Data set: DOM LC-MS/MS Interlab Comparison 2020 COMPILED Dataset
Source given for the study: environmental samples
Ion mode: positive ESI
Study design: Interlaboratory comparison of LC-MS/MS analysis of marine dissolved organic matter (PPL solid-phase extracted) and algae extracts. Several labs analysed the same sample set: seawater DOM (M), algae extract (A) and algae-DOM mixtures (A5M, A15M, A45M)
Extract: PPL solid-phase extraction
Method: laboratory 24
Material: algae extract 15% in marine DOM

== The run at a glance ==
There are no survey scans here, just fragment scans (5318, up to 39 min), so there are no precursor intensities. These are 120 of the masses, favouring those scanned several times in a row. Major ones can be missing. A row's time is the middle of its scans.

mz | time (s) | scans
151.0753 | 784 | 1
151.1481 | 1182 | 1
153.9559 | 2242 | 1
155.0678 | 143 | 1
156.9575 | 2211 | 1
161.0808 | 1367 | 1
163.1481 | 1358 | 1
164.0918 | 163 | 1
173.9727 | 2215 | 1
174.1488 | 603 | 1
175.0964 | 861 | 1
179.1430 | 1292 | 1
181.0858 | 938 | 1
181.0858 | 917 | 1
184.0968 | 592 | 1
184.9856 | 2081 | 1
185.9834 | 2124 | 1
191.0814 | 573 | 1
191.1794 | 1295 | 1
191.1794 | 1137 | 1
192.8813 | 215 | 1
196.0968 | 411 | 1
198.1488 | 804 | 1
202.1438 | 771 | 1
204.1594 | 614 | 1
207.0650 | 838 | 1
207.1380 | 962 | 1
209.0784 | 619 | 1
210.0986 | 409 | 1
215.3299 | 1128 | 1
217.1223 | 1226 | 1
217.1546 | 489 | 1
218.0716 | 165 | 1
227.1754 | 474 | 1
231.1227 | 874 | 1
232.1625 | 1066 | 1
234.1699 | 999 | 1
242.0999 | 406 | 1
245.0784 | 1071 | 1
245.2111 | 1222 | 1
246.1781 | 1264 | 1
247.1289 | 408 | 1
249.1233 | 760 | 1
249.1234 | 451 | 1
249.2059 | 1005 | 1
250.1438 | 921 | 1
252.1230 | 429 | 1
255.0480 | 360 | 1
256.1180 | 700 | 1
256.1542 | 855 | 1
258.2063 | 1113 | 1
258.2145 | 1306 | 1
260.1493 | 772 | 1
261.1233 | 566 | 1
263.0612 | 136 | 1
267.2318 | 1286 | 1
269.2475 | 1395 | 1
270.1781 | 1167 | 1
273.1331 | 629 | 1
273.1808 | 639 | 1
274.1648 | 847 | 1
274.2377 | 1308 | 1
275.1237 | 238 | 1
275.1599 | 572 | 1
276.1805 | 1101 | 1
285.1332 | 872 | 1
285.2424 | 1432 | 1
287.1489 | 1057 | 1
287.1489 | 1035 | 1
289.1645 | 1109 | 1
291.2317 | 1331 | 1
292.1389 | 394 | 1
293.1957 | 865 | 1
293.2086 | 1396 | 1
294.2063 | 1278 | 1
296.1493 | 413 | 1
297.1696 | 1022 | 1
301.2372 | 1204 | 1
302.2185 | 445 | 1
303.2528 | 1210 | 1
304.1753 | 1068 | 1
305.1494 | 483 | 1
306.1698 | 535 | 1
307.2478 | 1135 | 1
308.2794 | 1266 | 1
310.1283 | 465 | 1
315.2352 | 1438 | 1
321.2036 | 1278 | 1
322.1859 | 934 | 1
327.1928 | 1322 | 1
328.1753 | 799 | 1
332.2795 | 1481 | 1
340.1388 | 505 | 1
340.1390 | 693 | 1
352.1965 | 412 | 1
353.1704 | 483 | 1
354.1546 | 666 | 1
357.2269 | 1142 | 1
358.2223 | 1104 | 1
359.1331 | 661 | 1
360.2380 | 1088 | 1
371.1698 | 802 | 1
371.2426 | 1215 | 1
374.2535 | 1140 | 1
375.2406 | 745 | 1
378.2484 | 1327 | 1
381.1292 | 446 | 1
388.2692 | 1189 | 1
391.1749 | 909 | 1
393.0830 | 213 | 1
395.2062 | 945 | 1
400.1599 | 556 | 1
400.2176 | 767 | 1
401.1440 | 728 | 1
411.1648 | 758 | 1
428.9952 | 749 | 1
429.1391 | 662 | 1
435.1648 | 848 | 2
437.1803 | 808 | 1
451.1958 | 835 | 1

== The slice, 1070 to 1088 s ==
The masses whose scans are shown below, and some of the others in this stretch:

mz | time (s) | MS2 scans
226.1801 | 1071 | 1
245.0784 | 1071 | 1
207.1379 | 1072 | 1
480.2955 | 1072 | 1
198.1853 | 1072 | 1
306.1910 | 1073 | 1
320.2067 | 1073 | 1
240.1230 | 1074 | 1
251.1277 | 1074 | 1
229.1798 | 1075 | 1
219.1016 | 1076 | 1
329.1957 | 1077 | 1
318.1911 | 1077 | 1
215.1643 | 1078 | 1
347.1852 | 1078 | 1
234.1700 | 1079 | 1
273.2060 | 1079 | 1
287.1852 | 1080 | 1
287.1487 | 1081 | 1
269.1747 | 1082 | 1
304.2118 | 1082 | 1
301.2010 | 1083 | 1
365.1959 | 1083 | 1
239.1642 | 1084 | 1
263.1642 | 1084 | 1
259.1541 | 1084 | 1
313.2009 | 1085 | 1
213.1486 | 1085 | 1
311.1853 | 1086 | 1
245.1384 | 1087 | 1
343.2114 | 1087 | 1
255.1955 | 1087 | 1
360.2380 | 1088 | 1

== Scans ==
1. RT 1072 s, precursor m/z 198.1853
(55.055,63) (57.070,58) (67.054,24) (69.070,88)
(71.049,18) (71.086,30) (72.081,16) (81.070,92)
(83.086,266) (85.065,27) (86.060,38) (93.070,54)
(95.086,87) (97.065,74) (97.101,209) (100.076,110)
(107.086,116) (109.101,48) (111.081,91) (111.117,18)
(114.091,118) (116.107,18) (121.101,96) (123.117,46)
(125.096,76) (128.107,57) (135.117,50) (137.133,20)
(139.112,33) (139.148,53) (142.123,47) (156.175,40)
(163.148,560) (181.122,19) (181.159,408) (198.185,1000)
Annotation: Level 3: related to the [M+H-H2O]+ ion of 12-Hydroxy lauric acid, O=C(O)CCCCCCCCCCCO, with +HN -O (-0.9840 Da). That gives C12H24NO+. Likely change: O replaced by NH (such as acid to amide).
Assigned peaks:
  55.055 C4H7+
  57.070 C4H9+
  67.054 C5H7+
  69.070 C5H9+
  71.049 C4H7O+
  71.086 C5H11+
  72.081 C4H10N+
  81.070 C6H9+
  83.086 C6H11+
  85.065 C5H9O+
  93.070 C7H9+
  95.086 C7H11+
  97.065 C6H9O+
  97.101 C7H13+
  100.076 C5H10NO+ loss of C7H14
  107.086 C8H11+
  109.101 C8H13+ loss of C4H11NO
  111.081 C7H11O+ loss of C5H13N
  111.117 C8H15+ loss of C4H9NO
  114.091 C6H12NO+ loss of C6H12
  121.101 C9H13+
  123.117 C9H15+ loss of C3H9NO
  125.096 C8H13O+ loss of C4H11N
  128.107 C7H14NO+ loss of C5H10
  135.117 C10H15+
  137.133 C10H17+ loss of C2H7NO
  139.112 C9H15O+ loss of C3H9N
  139.148 C10H19+ loss of C2H5NO
  142.123 C8H16NO+ loss of C4H8
  163.148 C12H19+ loss of H2O + NH3
  181.159 C12H21O+ loss of NH3
  198.185 C12H24NO+ (precursor)

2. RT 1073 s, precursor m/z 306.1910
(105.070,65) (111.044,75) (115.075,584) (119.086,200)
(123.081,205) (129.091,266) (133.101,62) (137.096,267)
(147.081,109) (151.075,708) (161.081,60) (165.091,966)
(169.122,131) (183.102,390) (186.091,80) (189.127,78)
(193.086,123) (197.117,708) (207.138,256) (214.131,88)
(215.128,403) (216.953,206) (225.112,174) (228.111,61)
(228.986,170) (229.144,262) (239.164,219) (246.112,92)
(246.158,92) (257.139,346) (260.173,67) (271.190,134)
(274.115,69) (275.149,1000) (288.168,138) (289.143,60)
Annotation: C14H28NO6+; most likely C14H24O6 as [M+NH4]+. No structure assigned. Confidence 0.97.
Assigned peaks:
  105.070 C8H9+
  111.044 C6H7O2+
  115.075 C6H11O2+
  119.086 C9H11+
  123.081 C8H11O+
  129.091 C7H13O2+
  133.101 C10H13+
  137.096 C9H13O+
  147.081 C10H11O+
  151.075 C9H11O2+
  161.081 C7H13O4+
  165.091 C10H13O2+
  169.122 C10H17O2+
  189.127 C13H17O+
  193.086 C11H13O3+
  197.117 C11H17O3+
  207.138 C13H19O2+
  215.128 C11H19O4+ loss of C3H9NO2
  225.112 C12H17O4+
  229.144 C12H21O4+ loss of C2H7NO2
  257.139 C13H21O5+
  275.149 C13H23O6+ loss of CH5N

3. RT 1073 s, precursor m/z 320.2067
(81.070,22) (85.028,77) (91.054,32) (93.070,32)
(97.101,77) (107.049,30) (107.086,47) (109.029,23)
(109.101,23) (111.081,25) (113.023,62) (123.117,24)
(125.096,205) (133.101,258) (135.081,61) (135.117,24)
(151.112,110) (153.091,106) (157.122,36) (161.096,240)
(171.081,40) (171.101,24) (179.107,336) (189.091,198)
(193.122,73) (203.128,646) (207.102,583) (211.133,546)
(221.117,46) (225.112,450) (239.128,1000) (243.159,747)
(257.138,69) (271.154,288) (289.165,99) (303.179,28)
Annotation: C15H30NO6+; most likely C15H26O6 as [M+NH4]+. No structure assigned. Confidence 0.99.
Assigned peaks:
  85.028 C4H5O2+
  97.101 C7H13+
  107.086 C8H11+
  113.023 C5H5O3+
  125.096 C8H13O+
  133.101 C10H13+
  135.081 C9H11O+
  151.112 C10H15O+
  153.091 C9H13O2+
  161.096 C11H13O+
  171.081 C12H11O+
  189.091 C12H13O2+
  193.122 C12H17O2+
  203.128 C10H19O4+
  207.102 C12H15O3+
  211.133 C12H19O3+
  221.117 C13H17O3+
  225.112 C12H17O4+
  239.128 C13H19O4+
  243.159 C13H23O4+ loss of C2H7NO2
  257.138 C13H21O5+
  271.154 C14H23O5+
  289.165 C14H25O6+ loss of CH5N

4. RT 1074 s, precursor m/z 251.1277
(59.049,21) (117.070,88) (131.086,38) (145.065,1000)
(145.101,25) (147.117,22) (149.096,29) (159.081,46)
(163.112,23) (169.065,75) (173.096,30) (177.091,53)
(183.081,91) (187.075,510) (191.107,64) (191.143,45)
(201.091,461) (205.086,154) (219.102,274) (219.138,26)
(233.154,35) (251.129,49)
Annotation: C14H19O4+; most likely C14H18O4 as [M+H]+. No structure assigned. Confidence 0.90.
Assigned peaks:
  117.070 C9H9+
  145.065 C10H9O+
  159.081 C11H11O+ loss of C3H8O3
  169.065 C12H9O+
  177.091 C11H13O2+ loss of C3H6O2
  183.081 C13H11O+
  187.075 C12H11O2+
  191.107 C12H15O2+ loss of C2H4O2
  201.091 C13H13O2+
  205.086 C12H13O3+ loss of C2H6O
  219.102 C13H15O3+ loss of CH4O
  251.129 C14H19O4+ (precursor)

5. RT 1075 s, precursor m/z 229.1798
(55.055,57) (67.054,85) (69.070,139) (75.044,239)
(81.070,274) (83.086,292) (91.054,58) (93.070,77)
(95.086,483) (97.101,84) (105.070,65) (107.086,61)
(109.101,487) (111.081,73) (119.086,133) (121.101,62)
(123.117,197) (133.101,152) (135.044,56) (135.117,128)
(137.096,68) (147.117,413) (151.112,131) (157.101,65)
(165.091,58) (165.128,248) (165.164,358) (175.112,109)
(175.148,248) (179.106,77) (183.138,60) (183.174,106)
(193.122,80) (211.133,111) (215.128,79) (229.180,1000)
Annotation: The ion is C13H25O3+. Confidence 1.00.
Assigned peaks:
  55.055 C4H7+
  67.054 C5H7+
  69.070 C5H9+
  75.044 C3H7O2+
  81.070 C6H9+
  83.086 C6H11+
  91.054 C7H7+
  93.070 C7H9+
  95.086 C7H11+
  97.101 C7H13+
  105.070 C8H9+
  107.086 C8H11+
  109.101 C8H13+
  111.081 C7H11O+
  119.086 C9H11+
  121.101 C9H13+
  123.117 C9H15+
  133.101 C10H13+
  135.117 C10H15+
  147.117 C11H15+
  151.112 C10H15O+
  165.128 C11H17O+
  165.164 C12H21+ loss of CH2O2 + H2O
  175.148 C13H19+ loss of 3 H2O
  183.138 C11H19O2+ loss of C2H6O
  183.174 C12H23O+ loss of CH2O2
  229.180 C13H25O3+ (precursor)

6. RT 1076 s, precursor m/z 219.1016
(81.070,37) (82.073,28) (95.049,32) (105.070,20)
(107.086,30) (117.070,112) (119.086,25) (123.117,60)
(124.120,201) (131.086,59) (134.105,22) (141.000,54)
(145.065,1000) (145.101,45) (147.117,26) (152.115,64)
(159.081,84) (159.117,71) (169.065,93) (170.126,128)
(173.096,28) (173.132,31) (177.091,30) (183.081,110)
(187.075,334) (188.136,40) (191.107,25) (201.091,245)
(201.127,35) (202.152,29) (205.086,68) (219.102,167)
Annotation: The ion is C13H15O3+. Confidence 0.99.
Assigned peaks:
  117.070 C9H9+
  131.086 C10H11+ loss of C3H4O3
  145.065 C10H9O+ loss of C3H6O2
  145.101 C11H13+ loss of C2H2O3
  159.081 C11H11O+ loss of C2H4O2
  169.065 C12H9O+
  183.081 C13H11O+ loss of 2 H2O
  187.075 C12H11O2+ loss of CH4O
  201.091 C13H13O2+ loss of H2O
  205.086 C12H13O3+ loss of CH2
  219.102 C13H15O3+ (precursor)

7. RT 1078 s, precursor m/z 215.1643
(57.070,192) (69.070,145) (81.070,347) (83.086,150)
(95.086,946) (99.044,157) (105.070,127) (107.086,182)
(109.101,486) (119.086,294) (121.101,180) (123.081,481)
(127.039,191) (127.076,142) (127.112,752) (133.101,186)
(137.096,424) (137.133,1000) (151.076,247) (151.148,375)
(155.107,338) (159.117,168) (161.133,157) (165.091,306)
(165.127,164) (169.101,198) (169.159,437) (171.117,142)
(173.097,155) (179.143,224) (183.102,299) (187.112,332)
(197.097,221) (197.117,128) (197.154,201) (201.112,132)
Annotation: C12H23O3+; most likely C12H22O3 as [M+H]+. No structure assigned. Confidence 0.98.
Assigned peaks:
  57.070 C4H9+
  69.070 C5H9+
  81.070 C6H9+
  83.086 C6H11+
  95.086 C7H11+
  99.044 C5H7O2+
  105.070 C8H9+
  107.086 C8H11+
  109.101 C8H13+
  119.086 C9H11+
  121.101 C9H13+
  127.076 C7H11O2+ loss of C5H12O
  127.112 C8H15O+ loss of C4H8O2
  133.101 C10H13+
  137.096 C9H13O+
  137.133 C10H17+ loss of C2H6O3
  151.148 C11H19+ loss of CH2O2 + H2O
  155.107 C9H15O2+ loss of C3H8O
  161.133 C12H17+ loss of 3 H2O
  165.127 C11H17O+
  169.159 C11H21O+ loss of CH2O2
  179.143 C12H19O+ loss of 2 H2O
  197.154 C12H21O2+ loss of H2O

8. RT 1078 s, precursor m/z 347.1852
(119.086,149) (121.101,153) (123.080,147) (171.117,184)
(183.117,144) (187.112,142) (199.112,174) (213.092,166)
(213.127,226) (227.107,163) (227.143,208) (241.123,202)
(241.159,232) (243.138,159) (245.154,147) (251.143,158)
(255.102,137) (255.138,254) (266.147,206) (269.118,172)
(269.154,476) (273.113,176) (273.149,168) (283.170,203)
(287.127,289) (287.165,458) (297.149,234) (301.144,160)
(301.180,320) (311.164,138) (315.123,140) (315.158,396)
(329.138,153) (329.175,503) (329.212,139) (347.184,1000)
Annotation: The ion is C20H27O5+. Confidence 1.00.
Assigned peaks:
  119.086 C9H11+
  121.101 C9H13+
  123.080 C8H11O+
  171.117 C13H15+
  183.117 C14H15+
  187.112 C13H15O+
  199.112 C14H15O+
  213.092 C14H13O2+
  213.127 C15H17O+
  227.107 C15H15O2+
  227.143 C16H19O+
  241.123 C16H17O2+
  241.159 C17H21O+
  243.138 C16H19O2+
  245.154 C16H21O2+
  251.143 C18H19O+
  255.138 C17H19O2+ loss of C3H8O3
  269.118 C17H17O3+
  269.154 C18H21O2+ loss of C2H6O3
  273.113 C16H17O4+ loss of C4H10O
  273.149 C17H21O3+ loss of C3H6O2
  283.170 C19H23O2+ loss of CH2O2 + H2O
  287.165 C18H23O3+ loss of C2H4O2
  297.149 C19H21O3+
  301.144 C18H21O4+ loss of C2H6O
  301.180 C19H25O3+ loss of CH2O2
  311.164 C20H23O3+ loss of 2 H2O
  315.158 C19H23O4+ loss of CH4O
  329.175 C20H25O4+ loss of H2O
  347.184 C20H27O5+ (precursor)

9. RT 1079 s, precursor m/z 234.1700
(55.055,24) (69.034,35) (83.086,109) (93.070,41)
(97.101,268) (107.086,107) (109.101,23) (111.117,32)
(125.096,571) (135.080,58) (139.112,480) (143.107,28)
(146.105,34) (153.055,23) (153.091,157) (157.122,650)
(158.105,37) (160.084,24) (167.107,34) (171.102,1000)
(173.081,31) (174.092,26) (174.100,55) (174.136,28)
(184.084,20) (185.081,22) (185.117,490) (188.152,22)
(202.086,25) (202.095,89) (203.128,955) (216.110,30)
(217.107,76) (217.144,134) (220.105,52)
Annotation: C11H24NO4+; most likely C11H20O4 as [M+NH4]+. No structure assigned. Confidence 0.98.
Assigned peaks:
  83.086 C6H11+
  93.070 C7H9+
  97.101 C7H13+
  107.086 C8H11+
  125.096 C8H13O+
  135.080 C9H11O+
  139.112 C9H15O+
  153.091 C9H13O2+
  157.122 C9H17O2+ loss of C2H7NO2
  171.102 C9H15O3+
  185.117 C10H17O3+
  203.128 C10H19O4+ loss of CH5N
  217.144 C11H21O4+ loss of NH3

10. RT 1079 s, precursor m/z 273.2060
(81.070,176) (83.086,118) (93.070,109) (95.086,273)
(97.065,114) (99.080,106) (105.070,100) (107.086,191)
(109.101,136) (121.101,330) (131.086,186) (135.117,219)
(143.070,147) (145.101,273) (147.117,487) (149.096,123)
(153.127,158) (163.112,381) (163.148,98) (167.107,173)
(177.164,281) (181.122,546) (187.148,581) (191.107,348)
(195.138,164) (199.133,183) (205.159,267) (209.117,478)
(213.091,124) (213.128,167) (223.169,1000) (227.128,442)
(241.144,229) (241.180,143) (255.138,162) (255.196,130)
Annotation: C15H29O4+; most likely C15H28O4 as [M+H]+. No structure assigned. Confidence 0.99.
Assigned peaks:
  81.070 C6H9+
  83.086 C6H11+
  93.070 C7H9+
  95.086 C7H11+
  97.065 C6H9O+
  99.080 C6H11O+
  105.070 C8H9+
  107.086 C8H11+
  109.101 C8H13+
  121.101 C9H13+
  131.086 C10H11+
  135.117 C10H15+
  143.070 C7H11O3+
  145.101 C11H13+
  147.117 C11H15+
  149.096 C10H13O+
  153.127 C10H17O+
  163.148 C12H19+
  177.164 C13H21+
  187.148 C14H19+
  195.138 C12H19O2+
  199.133 C11H19O3+ loss of C4H10O
  205.159 C14H21O+
  223.169 C14H23O2+
  241.180 C14H25O3+ loss of CH4O
  255.196 C15H27O3+ loss of H2O

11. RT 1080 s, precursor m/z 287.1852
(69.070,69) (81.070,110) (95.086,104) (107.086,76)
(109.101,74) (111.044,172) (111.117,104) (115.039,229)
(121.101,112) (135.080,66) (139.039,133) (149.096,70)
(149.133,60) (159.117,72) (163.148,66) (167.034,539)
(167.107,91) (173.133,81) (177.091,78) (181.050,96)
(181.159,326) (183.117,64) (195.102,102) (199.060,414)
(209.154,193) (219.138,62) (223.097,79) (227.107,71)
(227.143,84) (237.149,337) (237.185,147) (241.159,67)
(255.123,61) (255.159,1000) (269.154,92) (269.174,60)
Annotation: C15H27O5+; most likely C15H26O5 as [M+H]+. No structure assigned. Confidence 0.96.
Assigned peaks:
  69.070 C5H9+
  81.070 C6H9+
  95.086 C7H11+
  107.086 C8H11+
  109.101 C8H13+
  111.044 C6H7O2+
  111.117 C8H15+
  115.039 C5H7O3+
  121.101 C9H13+
  135.080 C9H11O+
  139.039 C7H7O3+
  149.096 C10H13O+
  149.133 C11H17+
  159.117 C12H15+
  163.148 C12H19+
  167.107 C10H15O2+
  173.133 C13H17+
  181.159 C12H21O+
  183.117 C14H15+
  209.154 C13H21O2+ loss of C2H6O3
  219.138 C14H19O2+
  237.149 C14H21O3+
  255.159 C14H23O4+ loss of CH4O
  269.174 C15H25O4+ loss of H2O

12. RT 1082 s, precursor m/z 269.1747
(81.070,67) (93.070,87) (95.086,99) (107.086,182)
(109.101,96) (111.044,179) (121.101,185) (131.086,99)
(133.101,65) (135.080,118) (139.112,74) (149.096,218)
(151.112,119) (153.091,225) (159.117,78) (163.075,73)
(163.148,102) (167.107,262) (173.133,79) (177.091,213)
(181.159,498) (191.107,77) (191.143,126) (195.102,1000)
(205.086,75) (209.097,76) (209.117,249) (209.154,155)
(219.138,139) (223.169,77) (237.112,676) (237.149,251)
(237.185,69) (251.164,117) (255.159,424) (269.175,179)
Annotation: The ion is C15H25O4+. Confidence 0.99.
Assigned peaks:
  81.070 C6H9+
  93.070 C7H9+
  95.086 C7H11+
  107.086 C8H11+
  109.101 C8H13+
  111.044 C6H7O2+
  121.101 C9H13+
  131.086 C10H11+
  133.101 C10H13+
  135.080 C9H11O+
  139.112 C9H15O+
  149.096 C10H13O+
  151.112 C10H15O+
  153.091 C9H13O2+
  159.117 C12H15+
  163.148 C12H19+
  167.107 C10H15O2+
  173.133 C13H17+
  181.159 C12H21O+ loss of C3H4O3
  191.107 C12H15O2+
  191.143 C13H19O+ loss of C2H6O3
  195.102 C11H15O3+ loss of C4H10O
  209.117 C12H17O3+ loss of C3H8O
  209.154 C13H21O2+ loss of C2H4O2
  219.138 C14H19O2+
  223.169 C14H23O2+ loss of CH2O2
  237.149 C14H21O3+ loss of CH4O
  251.164 C15H23O3+ loss of H2O
  255.159 C14H23O4+ loss of CH2
  269.175 C15H25O4+ (precursor)

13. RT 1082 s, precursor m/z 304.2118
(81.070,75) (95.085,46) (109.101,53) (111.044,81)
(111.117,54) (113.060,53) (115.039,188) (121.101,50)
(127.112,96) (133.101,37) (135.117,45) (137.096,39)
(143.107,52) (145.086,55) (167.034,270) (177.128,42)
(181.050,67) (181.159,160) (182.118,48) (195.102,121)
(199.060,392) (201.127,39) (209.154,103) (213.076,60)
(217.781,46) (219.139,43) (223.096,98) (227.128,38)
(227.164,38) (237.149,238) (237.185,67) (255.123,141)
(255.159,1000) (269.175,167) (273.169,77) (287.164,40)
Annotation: C15H30NO5+; most likely C15H26O5 as [M+NH4]+. No structure assigned. Confidence 0.98.
Assigned peaks:
  81.070 C6H9+
  95.085 C7H11+
  109.101 C8H13+
  111.044 C6H7O2+
  111.117 C8H15+
  113.060 C6H9O2+
  115.039 C5H7O3+
  121.101 C9H13+
  127.112 C8H15O+
  135.117 C10H15+
  143.107 C8H15O2+
  145.086 C7H13O3+
  177.128 C12H17O+
  181.159 C12H21O+
  209.154 C13H21O2+
  219.139 C14H19O2+
  237.149 C14H21O3+
  255.159 C14H23O4+
  269.175 C15H25O4+ loss of H2O + NH3
  273.169 C14H25O5+ loss of CH5N

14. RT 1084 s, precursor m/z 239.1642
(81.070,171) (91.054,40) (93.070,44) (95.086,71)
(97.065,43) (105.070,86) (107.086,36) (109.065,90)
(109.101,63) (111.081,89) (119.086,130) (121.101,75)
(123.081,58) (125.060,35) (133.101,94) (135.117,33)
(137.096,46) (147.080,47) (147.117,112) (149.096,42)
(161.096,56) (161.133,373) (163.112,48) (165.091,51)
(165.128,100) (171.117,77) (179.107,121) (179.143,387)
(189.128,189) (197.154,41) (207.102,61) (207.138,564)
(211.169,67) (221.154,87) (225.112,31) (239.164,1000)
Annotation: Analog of Methyl jasmonate (CCC=CCC1C(=O)CCC1CC(=O)OC); mass difference +14.0157, +CH2. Ion C14H23O3+, neutral C14H22O3. Likely change: one more CH2 (methylated form or homolog). The scaffold is a hypothesis.
Assigned peaks:
  81.070 C6H9+
  91.054 C7H7+
  93.070 C7H9+
  95.086 C7H11+
  97.065 C6H9O+
  105.070 C8H9+
  107.086 C8H11+
  109.065 C7H9O+
  109.101 C8H13+
  111.081 C7H11O+
  119.086 C9H11+
  121.101 C9H13+
  123.081 C8H11O+
  133.101 C10H13+
  135.117 C10H15+
  137.096 C9H13O+
  147.117 C11H15+ loss of C3H8O3
  149.096 C10H13O+ loss of C4H10O2
  161.133 C12H17+ loss of C2H6O3
  163.112 C11H15O+ loss of C3H8O2
  165.091 C10H13O2+ loss of C4H10O
  165.128 C11H17O+ loss of C3H6O2
  179.107 C11H15O2+ loss of C3H8O
  179.143 C12H19O+ loss of C2H4O2
  189.128 C13H17O+
  207.138 C13H19O2+ loss of CH4O
  221.154 C14H21O2+ loss of H2O
  239.164 C14H23O3+ (precursor)

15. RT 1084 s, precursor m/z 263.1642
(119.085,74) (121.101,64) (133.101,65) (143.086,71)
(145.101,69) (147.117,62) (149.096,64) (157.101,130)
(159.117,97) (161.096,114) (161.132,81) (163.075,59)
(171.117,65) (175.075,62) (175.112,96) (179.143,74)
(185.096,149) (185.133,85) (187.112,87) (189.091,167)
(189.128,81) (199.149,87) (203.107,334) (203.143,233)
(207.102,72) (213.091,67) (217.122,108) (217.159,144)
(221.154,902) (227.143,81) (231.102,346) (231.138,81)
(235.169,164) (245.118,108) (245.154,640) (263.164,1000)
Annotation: The ion is C16H23O3+. Confidence 1.00.
Assigned peaks:
  119.085 C9H11+
  121.101 C9H13+
  133.101 C10H13+
  143.086 C11H11+
  145.101 C11H13+
  147.117 C11H15+
  149.096 C10H13O+
  157.101 C12H13+
  159.117 C12H15+
  161.096 C11H13O+
  161.132 C12H17+
  163.075 C10H11O2+
  171.117 C13H15+ loss of C3H8O3
  175.075 C11H11O2+ loss of C5H12O
  175.112 C12H15O+ loss of C4H8O2
  179.143 C12H19O+ loss of C4H4O2
  185.096 C13H13O+
  185.133 C14H17+ loss of C2H6O3
  187.112 C13H15O+ loss of C3H8O2
  189.091 C12H13O2+ loss of C4H10O
  189.128 C13H17O+ loss of C3H6O2
  199.149 C15H19+ loss of CH2O2 + H2O
  203.107 C13H15O2+ loss of C3H8O
  203.143 C14H19O+ loss of C2H4O2
  207.102 C12H15O3+ loss of C4H8
  217.122 C14H17O2+ loss of C2H6O
  217.159 C15H21O+ loss of CH2O2
  221.154 C14H21O2+ loss of C2H2O
  227.143 C16H19O+ loss of 2 H2O
  231.138 C15H19O2+ loss of CH4O
  235.169 C15H23O2+ loss of CO
  245.154 C16H21O2+ loss of H2O
  263.164 C16H23O3+ (precursor)

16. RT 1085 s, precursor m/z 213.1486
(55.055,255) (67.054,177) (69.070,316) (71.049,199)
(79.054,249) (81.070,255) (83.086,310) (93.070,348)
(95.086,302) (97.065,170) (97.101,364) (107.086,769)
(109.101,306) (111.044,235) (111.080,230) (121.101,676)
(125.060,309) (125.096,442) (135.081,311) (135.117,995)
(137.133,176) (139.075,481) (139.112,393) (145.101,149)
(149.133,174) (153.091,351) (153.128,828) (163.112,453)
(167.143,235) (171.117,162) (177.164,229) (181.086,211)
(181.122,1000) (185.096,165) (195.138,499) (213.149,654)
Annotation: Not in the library, but it fragments like Methyl jasmonate (CCC=CCC1C(=O)CCC1CC(=O)OC) offset by -12.0000 = -C. Likely C12H20O3, observed as [M+H]+. The link is tentative.
Assigned peaks:
  55.055 C4H7+
  67.054 C5H7+
  69.070 C5H9+
  71.049 C4H7O+
  79.054 C6H7+
  81.070 C6H9+
  83.086 C6H11+
  93.070 C7H9+
  95.086 C7H11+
  97.065 C6H9O+
  97.101 C7H13+
  107.086 C8H11+
  109.101 C8H13+
  111.080 C7H11O+
  121.101 C9H13+ loss of C3H8O3
  125.060 C7H9O2+ loss of C5H12O
  135.117 C10H15+ loss of C2H6O3
  137.133 C10H17+ loss of C2H4O3
  139.075 C8H11O2+ loss of C4H10O
  139.112 C9H15O+ loss of C3H6O2
  149.133 C11H17+ loss of CH2O2 + H2O
  153.091 C9H13O2+ loss of C3H8O
  153.128 C10H17O+ loss of C2H4O2
  163.112 C11H15O+
  181.122 C11H17O2+ loss of CH4O
  195.138 C12H19O2+ loss of H2O
  213.149 C12H21O3+ (precursor)

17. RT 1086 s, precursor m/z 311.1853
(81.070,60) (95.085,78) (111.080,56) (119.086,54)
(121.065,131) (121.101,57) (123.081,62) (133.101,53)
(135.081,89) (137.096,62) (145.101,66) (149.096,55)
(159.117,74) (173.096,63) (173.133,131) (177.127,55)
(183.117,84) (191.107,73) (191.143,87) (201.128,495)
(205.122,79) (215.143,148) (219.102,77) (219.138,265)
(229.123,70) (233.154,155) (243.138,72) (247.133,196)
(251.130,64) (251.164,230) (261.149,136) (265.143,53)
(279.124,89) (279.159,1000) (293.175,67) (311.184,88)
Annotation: The ion is C17H27O5+. Confidence 1.00.
Assigned peaks:
  81.070 C6H9+
  95.085 C7H11+
  111.080 C7H11O+
  119.086 C9H11+
  121.065 C8H9O+
  121.101 C9H13+
  123.081 C8H11O+
  133.101 C10H13+
  135.081 C9H11O+
  137.096 C9H13O+
  145.101 C11H13+
  149.096 C10H13O+
  159.117 C12H15+
  173.133 C13H17+
  177.127 C12H17O+
  183.117 C14H15+
  191.107 C12H15O2+
  191.143 C13H19O+
  201.128 C14H17O+
  205.122 C13H17O2+
  215.143 C15H19O+
  219.138 C14H19O2+ loss of C3H8O3
  229.123 C15H17O2+
  233.154 C15H21O2+ loss of C2H6O3
  243.138 C16H19O2+
  247.133 C15H19O3+
  251.164 C15H23O3+ loss of C2H4O2
  261.149 C16H21O3+
  265.143 C15H21O4+ loss of C2H6O
  279.159 C16H23O4+ loss of CH4O
  293.175 C17H25O4+ loss of H2O
  311.184 C17H27O5+ (precursor)

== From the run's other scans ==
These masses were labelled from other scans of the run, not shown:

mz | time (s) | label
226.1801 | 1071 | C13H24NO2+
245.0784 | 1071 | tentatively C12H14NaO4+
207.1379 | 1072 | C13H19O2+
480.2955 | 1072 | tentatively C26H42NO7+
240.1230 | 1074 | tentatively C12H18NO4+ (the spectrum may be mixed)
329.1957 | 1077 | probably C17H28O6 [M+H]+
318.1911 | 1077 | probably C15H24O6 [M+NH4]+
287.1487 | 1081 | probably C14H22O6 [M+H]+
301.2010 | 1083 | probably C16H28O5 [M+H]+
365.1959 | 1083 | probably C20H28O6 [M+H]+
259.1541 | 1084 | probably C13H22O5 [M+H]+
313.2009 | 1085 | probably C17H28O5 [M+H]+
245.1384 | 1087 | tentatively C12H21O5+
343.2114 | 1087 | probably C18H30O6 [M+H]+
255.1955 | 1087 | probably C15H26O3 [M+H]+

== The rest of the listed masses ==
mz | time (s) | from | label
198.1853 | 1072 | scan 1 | C12H24NO+
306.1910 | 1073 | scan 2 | probably C14H24O6 [M+NH4]+
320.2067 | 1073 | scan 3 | probably C15H26O6 [M+NH4]+
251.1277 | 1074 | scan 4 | probably C14H18O4 [M+H]+
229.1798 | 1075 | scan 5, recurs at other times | C13H25O3+ (perhaps background, or a peak's tail)
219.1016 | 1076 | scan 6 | C13H15O3+
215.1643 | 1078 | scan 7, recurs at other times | probably C12H22O3 [M+H]+ (perhaps background, or a peak's tail)
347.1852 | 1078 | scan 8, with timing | probably [M+H-H2O]+ of the molecule that gives 365.1959 (C20H28O6)
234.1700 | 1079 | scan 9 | probably C11H20O4 [M+NH4]+
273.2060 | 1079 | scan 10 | probably C15H28O4 [M+H]+
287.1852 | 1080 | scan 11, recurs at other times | probably C15H26O5 [M+H]+ (perhaps background, or a peak's tail)
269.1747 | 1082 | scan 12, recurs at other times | C15H25O4+ (perhaps background, or a peak's tail)
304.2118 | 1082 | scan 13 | probably C15H26O5 [M+NH4]+
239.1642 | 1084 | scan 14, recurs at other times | C14H23O3+ (perhaps background, or a peak's tail)
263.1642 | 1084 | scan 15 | C16H23O3+
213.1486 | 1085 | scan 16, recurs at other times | probably C12H20O3 [M+H]+ (perhaps background, or a peak's tail)
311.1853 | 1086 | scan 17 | C17H27O5+
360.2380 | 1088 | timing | probably [M+NH4]+ of the molecule that gives 343.2114 (C18H30O6)

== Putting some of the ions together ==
- At 1083 s, 2 masses probably come from one molecule, C20H28O6: 365.1959 [M+H]+ and 347.1852 [M+H-H2O]+.
- At 1087 s, 2 masses probably come from one molecule, C18H30O6: 343.2114 [M+H]+ and 360.2380 [M+NH4]+.